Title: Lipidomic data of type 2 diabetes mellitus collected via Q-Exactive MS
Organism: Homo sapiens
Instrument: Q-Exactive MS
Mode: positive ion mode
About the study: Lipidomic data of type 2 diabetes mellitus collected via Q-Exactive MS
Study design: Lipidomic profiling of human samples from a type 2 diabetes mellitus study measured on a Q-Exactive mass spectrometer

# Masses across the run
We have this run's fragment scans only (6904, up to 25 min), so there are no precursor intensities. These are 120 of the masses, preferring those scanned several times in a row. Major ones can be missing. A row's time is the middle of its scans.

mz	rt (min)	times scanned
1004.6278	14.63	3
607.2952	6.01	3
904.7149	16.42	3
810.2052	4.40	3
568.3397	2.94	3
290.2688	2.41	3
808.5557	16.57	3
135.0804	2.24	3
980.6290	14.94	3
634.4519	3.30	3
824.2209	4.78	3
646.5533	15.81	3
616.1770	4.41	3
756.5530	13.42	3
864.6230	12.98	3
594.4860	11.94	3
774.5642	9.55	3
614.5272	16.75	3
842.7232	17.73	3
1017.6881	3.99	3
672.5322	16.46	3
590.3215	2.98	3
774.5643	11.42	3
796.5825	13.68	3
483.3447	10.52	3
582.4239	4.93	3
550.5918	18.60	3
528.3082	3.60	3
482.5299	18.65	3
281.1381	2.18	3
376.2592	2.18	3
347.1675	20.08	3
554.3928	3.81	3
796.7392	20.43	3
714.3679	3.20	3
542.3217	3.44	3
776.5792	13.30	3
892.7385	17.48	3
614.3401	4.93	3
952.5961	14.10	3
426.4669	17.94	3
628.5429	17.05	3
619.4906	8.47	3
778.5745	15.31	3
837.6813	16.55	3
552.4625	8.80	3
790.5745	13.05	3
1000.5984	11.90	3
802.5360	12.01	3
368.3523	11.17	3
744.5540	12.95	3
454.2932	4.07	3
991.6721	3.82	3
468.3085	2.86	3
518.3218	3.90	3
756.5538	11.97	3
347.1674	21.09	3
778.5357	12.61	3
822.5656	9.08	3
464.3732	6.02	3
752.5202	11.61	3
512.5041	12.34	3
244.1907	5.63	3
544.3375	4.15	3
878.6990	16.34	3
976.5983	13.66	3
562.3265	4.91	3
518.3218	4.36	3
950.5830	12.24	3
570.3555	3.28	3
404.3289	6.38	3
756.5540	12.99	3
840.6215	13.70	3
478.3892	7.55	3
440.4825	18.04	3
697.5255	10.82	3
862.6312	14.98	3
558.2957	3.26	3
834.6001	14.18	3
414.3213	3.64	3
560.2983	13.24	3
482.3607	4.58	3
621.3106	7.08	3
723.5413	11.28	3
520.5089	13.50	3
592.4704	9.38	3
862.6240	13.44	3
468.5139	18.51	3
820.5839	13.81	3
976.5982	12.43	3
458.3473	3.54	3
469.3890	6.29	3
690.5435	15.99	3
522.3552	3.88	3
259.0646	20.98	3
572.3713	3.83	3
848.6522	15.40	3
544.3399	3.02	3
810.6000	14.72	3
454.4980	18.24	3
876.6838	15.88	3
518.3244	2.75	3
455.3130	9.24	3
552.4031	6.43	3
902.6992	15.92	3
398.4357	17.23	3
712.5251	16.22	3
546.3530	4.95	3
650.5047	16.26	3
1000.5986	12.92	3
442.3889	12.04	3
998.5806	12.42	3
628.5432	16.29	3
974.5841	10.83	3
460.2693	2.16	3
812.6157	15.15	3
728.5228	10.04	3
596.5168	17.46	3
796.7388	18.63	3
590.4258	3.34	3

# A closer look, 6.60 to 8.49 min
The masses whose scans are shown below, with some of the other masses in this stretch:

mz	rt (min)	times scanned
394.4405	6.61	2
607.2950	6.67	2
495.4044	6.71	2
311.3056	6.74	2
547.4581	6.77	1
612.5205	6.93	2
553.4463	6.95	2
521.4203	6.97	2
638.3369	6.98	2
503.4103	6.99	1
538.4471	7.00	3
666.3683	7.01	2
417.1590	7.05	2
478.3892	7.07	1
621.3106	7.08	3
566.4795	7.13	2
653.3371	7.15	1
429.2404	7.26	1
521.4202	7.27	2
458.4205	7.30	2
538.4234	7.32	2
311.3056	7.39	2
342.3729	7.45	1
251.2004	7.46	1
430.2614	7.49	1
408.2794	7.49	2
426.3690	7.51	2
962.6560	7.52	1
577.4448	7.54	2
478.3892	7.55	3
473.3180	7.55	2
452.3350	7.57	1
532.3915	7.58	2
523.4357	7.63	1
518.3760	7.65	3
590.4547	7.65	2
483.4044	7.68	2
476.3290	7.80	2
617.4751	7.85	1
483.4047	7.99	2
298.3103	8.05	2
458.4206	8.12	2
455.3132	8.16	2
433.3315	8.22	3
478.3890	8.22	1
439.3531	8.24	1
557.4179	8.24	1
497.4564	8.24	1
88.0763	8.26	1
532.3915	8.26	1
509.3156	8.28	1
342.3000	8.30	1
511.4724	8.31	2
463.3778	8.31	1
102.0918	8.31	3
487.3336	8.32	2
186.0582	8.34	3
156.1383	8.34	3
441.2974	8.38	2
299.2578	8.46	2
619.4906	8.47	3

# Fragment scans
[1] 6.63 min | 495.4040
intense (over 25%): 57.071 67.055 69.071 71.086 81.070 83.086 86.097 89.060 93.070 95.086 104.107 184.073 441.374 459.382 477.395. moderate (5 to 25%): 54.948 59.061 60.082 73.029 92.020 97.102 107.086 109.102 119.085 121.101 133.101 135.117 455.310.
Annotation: Neutral losses: H2O to 477.395, 3 H2O to 441.374. Small ions: 135.117 C10H15+, 133.101 C10H13+, 121.101 C9H13+, 109.102 C8H13+, 107.086 C8H11+, 104.107 C5H14NO+, 97.102 C7H13+, 95.086 C7H11+, 93.070 C7H9+, 89.060 C4H9O2+, 86.097 C5H12N+, 83.086 C6H11+, 81.070 C6H9+, 73.029 C3H5O2+, 71.086 C5H11+, 69.071 C5H9+, 67.055 C5H7+. Possible markers: 104.107 (choline), 89.060 (polyethylene glycol unit). No confident formula. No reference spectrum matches.

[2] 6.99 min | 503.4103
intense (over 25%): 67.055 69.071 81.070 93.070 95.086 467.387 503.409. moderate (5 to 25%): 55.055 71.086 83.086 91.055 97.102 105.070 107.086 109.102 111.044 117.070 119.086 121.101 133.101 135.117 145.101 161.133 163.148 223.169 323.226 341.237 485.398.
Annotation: Composition C32H55O4+; not identified further.
Assigned peaks:
- 503.409 = C32H55O4+ (precursor)
- 163.148 = C12H19+
- 161.133 = C12H17+
- 145.101 = C11H13+
- 135.117 = C10H15+
- 133.101 = C10H13+
- 121.101 = C9H13+
- 119.086 = C9H11+
- 117.070 = C9H9+
- 111.044 = C6H7O2+
- 109.102 = C8H13+
- 107.086 = C8H11+
- 105.070 = C8H9+
- 97.102 = C7H13+
- 95.086 = C7H11+
- 93.070 = C7H9+
- 91.055 = C7H7+
- 83.086 = C6H11+
- 81.070 = C6H9+
- 71.086 = C5H11+
- 69.071 = C5H9+
- 67.055 = C5H7+
- 55.055 = C4H7+

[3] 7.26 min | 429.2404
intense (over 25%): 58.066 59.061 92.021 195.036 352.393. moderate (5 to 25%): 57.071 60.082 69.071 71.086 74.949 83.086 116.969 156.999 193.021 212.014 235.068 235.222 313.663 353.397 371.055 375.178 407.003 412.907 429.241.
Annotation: Small ions: 83.086 C6H11+, 71.086 C5H11+, 69.071 C5H9+. No confident formula. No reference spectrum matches.

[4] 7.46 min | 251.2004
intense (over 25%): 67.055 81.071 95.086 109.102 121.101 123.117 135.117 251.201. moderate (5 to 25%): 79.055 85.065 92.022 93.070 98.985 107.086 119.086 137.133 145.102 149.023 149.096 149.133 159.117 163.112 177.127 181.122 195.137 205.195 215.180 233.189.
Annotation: Composition C16H27O2+; not identified further.
Assigned peaks:
- 251.201 = C16H27O2+ (precursor)
- 215.180 = C16H23+ (loss of 2 H2O)
- 205.195 = C15H25+ (loss of CH2O2)
- 181.122 = C11H17O2+ (loss of C5H10)
- 177.127 = C12H17O+ (loss of C4H10O)
- 163.112 = C11H15O+ (loss of C5H12O)
- 149.133 = C11H17+
- 149.096 = C10H13O+
- 137.133 = C10H17+
- 135.117 = C10H15+
- 123.117 = C9H15+
- 121.101 = C9H13+
- 119.086 = C9H11+
- 109.102 = C8H13+
- 107.086 = C8H11+
- 95.086 = C7H11+
- 93.070 = C7H9+
- 85.065 = C5H9O+
- 81.071 = C6H9+
- 79.055 = C6H7+
- 67.055 = C5H7+

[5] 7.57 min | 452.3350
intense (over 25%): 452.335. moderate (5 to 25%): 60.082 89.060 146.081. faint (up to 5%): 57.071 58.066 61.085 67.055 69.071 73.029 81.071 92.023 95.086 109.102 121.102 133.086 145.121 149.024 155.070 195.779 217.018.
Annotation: Ion formula probably C24H47NNaO5+. This ion alone may not settle the call.
Assigned peaks:
- 452.335 = C24H47NNaO5+ (precursor)
- 155.070 = C8H11O3+
- 146.081 = C6H12NO3+
- 121.102 = C9H13+
- 109.102 = C8H13+
- 95.086 = C7H11+
- 81.071 = C6H9+
- 73.029 = C3H5O2+
- 69.071 = C5H9+
- 67.055 = C5H7+
- 60.082 = C3H10N+
- 58.066 = C3H8N+
- 57.071 = C4H9+

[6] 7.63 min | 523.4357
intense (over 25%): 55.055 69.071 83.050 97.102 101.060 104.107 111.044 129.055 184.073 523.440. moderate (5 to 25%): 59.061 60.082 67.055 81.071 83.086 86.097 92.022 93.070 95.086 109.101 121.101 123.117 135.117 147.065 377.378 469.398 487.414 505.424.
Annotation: C32H59O5+ fits the precursor's mass; [M+H]+ of C32H58O5. Structure not assigned.
Assigned peaks:
- 523.440 = C32H59O5+ (precursor)
- 377.378 = C26H49O+
- 147.065 = C6H11O4+
- 135.117 = C10H15+
- 129.055 = C6H9O3+
- 123.117 = C9H15+
- 121.101 = C9H13+
- 111.044 = C6H7O2+
- 109.101 = C8H13+
- 101.060 = C5H9O2+
- 97.102 = C7H13+
- 95.086 = C7H11+
- 93.070 = C7H9+
- 83.086 = C6H11+
- 83.050 = C5H7O+
- 81.071 = C6H9+
- 69.071 = C5H9+
- 67.055 = C5H7+
- 55.055 = C4H7+

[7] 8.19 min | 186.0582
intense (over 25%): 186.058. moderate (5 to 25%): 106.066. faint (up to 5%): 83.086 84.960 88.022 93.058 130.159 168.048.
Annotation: Ion formula probably C8H12NO2S+.
Assigned peaks:
- 186.058 = C8H12NO2S+ (precursor)
- 168.048 = C8H10NOS+ (loss of H2O)
- 106.066 = C7H8N+ (loss of CH4O2S)
- 93.058 = C6H7N+•
- 88.022 = C3H6NS+ (loss of C5H6O2)

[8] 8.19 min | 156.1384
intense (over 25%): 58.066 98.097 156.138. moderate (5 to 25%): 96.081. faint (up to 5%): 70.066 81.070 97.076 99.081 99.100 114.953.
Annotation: [M+H]+ of C9H17NO; best candidate, uncertain: Triacetonamine, CC1(C)CC(=O)CC(C)(C)N1.
Chance of each structure for C9H17NO [M+H]+:
- Triacetonamine, CC1(C)CC(=O)CC(C)(C)N1, p=0.66
- not listed, p=0.34
Assigned peaks:
- 156.138 = C9H18NO+ (precursor)
- 98.097 = C6H12N+ (loss of C3H6O)
- 96.081 = C6H10N+ (loss of C3H8O)
- 81.070 = C6H9+ (loss of C3H9NO)
- 70.066 = C4H8N+ (loss of C5H10O)
- 58.066 = C3H8N+ (loss of C6H10O)

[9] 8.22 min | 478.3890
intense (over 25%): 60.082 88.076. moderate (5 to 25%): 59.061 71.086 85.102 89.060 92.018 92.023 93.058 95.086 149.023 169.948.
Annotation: Ion formula probably C29H52NO4+.
Assigned peaks:
- 149.023 = C8H5O3+
- 95.086 = C7H11+
- 85.102 = C6H13+
- 71.086 = C5H11+

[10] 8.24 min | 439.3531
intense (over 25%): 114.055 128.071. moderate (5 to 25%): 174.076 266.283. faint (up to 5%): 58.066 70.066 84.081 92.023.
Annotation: Ion formula probably C25H47N2O4+.
Assigned peaks:
- 174.076 = C7H12NO4+
- 128.071 = C6H10NO2+
- 114.055 = C5H8NO2+
- 70.066 = C4H8N+

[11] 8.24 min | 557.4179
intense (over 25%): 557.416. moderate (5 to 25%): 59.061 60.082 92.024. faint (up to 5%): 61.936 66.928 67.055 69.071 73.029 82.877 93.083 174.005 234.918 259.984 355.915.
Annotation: Small ions: 92.024 C4H2N3+, 73.029 C3H5O2+, 69.071 C5H9+, 67.055 C5H7+. No confident formula. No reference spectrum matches.

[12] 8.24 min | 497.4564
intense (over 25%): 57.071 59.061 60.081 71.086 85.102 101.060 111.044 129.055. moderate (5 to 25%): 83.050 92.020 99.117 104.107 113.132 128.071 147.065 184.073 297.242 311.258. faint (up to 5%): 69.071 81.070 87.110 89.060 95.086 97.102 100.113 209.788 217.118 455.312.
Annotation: Composition C31H61O4+; not identified further. Likely class: Fatty Acyls.
Assigned peaks:
- 297.242 = C18H33O3+
- 147.065 = C6H11O4+
- 129.055 = C6H9O3+
- 113.132 = C8H17+
- 111.044 = C6H7O2+
- 101.060 = C5H9O2+
- 99.117 = C7H15+
- 85.102 = C6H13+
- 83.050 = C5H7O+
- 81.070 = C6H9+
- 71.086 = C5H11+
- 69.071 = C5H9+
- 57.071 = C4H9+

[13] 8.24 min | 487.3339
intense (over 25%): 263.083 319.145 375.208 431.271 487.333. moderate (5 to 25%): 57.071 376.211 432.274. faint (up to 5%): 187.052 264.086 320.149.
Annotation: Ion C30H48O3P+, likely [M+H]+ of C30H47O3P; structure open.

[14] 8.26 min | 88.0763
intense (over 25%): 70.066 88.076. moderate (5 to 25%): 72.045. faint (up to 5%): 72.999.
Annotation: Ion C4H10NO+, likely [M+H]+ of C4H9NO; structure open.
Assigned peaks:
- 88.076 = C4H10NO+ (precursor)
- 72.045 = C3H6NO+ (loss of CH4)
- 70.066 = C4H8N+ (loss of H2O)

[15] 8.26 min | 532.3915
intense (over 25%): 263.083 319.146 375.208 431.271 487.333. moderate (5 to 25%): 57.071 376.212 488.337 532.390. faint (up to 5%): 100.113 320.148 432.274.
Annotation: Composition C32H55NO3P+; not identified further.

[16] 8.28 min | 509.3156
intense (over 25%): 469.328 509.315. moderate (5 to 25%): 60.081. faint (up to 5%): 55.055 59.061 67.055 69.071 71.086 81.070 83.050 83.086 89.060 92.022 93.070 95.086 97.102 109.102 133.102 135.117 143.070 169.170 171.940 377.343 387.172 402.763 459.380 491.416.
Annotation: Appears at about the same time as scan 13, and together they fit one molecule, C30H47O3P, as [M+H]+ there and [M+Na]+ here. So this ion is probably C30H47NaO3P+.

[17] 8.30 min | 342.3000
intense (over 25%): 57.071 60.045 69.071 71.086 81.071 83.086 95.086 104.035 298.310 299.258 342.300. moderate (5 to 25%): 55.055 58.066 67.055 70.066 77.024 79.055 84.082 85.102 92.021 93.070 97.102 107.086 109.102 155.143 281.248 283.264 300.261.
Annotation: Composition C20H40NO3+; not identified further.
Assigned peaks:
- 342.300 = C20H40NO3+ (precursor)
- 283.264 = C18H35O2+ (loss of C2H5NO)
- 281.248 = C18H33O2+ (loss of C2H7NO)
- 155.143 = C10H19O+
- 109.102 = C8H13+
- 107.086 = C8H11+
- 104.035 = C3H6NO3+
- 97.102 = C7H13+
- 95.086 = C7H11+
- 93.070 = C7H9+
- 85.102 = C6H13+
- 84.082 = C5H10N+
- 83.086 = C6H11+
- 81.071 = C6H9+
- 79.055 = C6H7+
- 77.024 = C2H5O3+
- 71.086 = C5H11+
- 70.066 = C4H8N+
- 69.071 = C5H9+
- 67.055 = C5H7+
- 60.045 = C2H6NO+
- 58.066 = C3H8N+
- 57.071 = C4H9+
- 55.055 = C4H7+

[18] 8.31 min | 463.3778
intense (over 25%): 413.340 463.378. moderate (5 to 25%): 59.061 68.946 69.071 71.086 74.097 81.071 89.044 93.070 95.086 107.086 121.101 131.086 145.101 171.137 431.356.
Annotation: Ion formula probably C29H51O4+.
Chance of each structure for C29H50O4 [M+H]+:
- COC1CCC2(C)C(C1)C(=O)CC1C2CCC2(C)C(C(C)C(O)C(O)C(C)C(C)C)CCC12, p=0.29
- COCOC1CC2CC(=O)CCC2(C)C2CCC3(C)C(C(C)CCC(O)C(C)C)CCC3C12, p=0.05
- not listed, p=0.66
Assigned peaks:
- 463.378 = C29H51O4+ (precursor)
- 145.101 = C11H13+
- 131.086 = C10H11+
- 121.101 = C9H13+
- 107.086 = C8H11+
- 95.086 = C7H11+
- 93.070 = C7H9+
- 81.071 = C6H9+
- 71.086 = C5H11+
- 69.071 = C5H9+

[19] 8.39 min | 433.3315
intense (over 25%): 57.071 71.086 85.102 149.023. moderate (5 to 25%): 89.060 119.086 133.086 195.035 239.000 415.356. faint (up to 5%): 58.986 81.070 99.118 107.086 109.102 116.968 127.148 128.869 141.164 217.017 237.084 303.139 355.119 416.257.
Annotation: Ion C27H45O4+, likely [M+H]+ of C27H44O4; structure open.
Chance of each structure for C27H44O4 [M+H]+:
- CC(C)CCCCCCCOC(=O)c1ccccc1C(=O)OCCCCCCC(C)C, p=0.14
- 2-O-decyl 1-O-nonyl benzene-1,2-dicarboxylate, CCCCCCCCCCOC(=O)c1ccccc1C(=O)OCCCCCCCCC, p=0.09
- not listed, p=0.77
Assigned peaks:
- 149.023 = C8H5O3+
- 119.086 = C9H11+
- 85.102 = C6H13+
- 71.086 = C5H11+
- 57.071 = C4H9+

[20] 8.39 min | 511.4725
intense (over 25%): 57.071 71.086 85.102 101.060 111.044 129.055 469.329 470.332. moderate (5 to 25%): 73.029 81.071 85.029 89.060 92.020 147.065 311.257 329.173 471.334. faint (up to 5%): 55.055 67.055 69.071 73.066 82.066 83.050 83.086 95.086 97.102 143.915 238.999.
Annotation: Composition C32H63O4+; not identified further.
Assigned peaks:
- 147.065 = C6H11O4+
- 129.055 = C6H9O3+
- 111.044 = C6H7O2+
- 101.060 = C5H9O2+
- 97.102 = C7H13+
- 85.102 = C6H13+
- 85.029 = C4H5O2+
- 83.086 = C6H11+
- 83.050 = C5H7O+
- 81.071 = C6H9+
- 73.029 = C3H5O2+
- 71.086 = C5H11+
- 57.071 = C4H9+

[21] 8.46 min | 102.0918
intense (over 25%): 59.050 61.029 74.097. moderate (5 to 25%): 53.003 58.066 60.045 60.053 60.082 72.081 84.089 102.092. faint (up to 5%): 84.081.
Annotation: Ion formula probably C5H12NO+.
Assigned peaks:
- 102.092 = C5H12NO+ (precursor)
- 84.081 = C5H10N+ (loss of H2O)
- 74.097 = C4H12N+ (loss of CO)
- 72.081 = C4H10N+ (loss of CH2O)
- 60.082 = C3H10N+ (loss of C2H2O)
- 60.045 = C2H6NO+ (loss of C3H6)
- 59.050 = C3H7O+ (loss of C2H5N)
- 58.066 = C3H8N+ (loss of C2H4O)

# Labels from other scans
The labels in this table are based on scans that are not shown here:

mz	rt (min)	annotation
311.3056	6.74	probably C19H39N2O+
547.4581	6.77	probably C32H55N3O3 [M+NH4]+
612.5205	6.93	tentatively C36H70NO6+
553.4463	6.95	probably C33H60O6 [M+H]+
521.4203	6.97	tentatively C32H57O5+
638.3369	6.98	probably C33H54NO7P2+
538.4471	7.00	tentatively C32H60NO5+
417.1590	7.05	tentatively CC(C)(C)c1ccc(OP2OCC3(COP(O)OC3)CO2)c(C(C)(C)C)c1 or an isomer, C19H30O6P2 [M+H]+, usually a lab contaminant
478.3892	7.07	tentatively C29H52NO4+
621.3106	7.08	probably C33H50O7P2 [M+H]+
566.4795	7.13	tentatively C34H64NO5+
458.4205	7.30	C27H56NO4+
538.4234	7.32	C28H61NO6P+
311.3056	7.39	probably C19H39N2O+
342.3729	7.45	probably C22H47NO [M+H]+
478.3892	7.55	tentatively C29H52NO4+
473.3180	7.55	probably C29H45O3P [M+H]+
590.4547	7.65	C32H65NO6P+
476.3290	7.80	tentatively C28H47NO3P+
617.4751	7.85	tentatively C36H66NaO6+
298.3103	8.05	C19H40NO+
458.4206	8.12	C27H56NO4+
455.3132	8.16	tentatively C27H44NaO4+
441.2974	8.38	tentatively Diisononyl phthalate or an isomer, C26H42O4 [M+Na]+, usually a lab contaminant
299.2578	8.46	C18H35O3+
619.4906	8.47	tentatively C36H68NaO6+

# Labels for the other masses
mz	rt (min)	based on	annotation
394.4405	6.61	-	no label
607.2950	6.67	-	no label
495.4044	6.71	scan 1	no label
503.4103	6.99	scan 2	C32H55O4+
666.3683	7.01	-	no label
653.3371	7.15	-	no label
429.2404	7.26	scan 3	no label
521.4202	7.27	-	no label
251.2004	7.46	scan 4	C16H27O2+
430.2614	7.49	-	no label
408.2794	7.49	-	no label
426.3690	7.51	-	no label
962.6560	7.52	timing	probably [2M+NH4]+ of the molecule that gives 473.3180 (C29H45O3P)
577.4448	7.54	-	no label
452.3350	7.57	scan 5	tentatively C24H47NNaO5+
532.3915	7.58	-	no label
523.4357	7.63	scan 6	probably C32H58O5 [M+H]+
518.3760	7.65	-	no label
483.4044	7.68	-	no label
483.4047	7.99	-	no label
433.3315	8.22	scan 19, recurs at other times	probably C27H44O4 [M+H]+ (perhaps background, or a peak's tail)
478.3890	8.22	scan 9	tentatively C29H52NO4+
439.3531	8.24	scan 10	tentatively C25H47N2O4+
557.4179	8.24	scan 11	no label
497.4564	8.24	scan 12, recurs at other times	C31H61O4+ (perhaps background, or a peak's tail)
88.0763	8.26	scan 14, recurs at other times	probably C4H9NO [M+H]+ (perhaps background, or a peak's tail)
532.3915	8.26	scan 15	probably C32H55NO3P+
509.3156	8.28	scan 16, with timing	probably [M+Na]+ of the molecule that gives 487.3336 (C30H47O3P)
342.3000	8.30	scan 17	C20H40NO3+
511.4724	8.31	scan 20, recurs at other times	C32H63O4+ (perhaps background, or a peak's tail)
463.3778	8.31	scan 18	tentatively C29H51O4+
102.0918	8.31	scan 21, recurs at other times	tentatively C5H12NO+ (perhaps background, or a peak's tail)
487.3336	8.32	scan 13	probably C30H47O3P [M+H]+
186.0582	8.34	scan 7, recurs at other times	tentatively C8H12NO2S+ (perhaps background, or a peak's tail)
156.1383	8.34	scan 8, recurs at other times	tentatively Triacetonamine, C9H17NO [M+H]+, usually a lab contaminant (perhaps background, or a peak's tail)

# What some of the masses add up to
- At 7.55 min, 2 masses probably come from one molecule, C29H45O3P: 473.3180 [M+H]+ and 962.6560 [2M+NH4]+.
- At 8.32 min, 2 masses probably come from one molecule, C30H47O3P: 487.3336 [M+H]+ and 509.3156 [M+Na]+.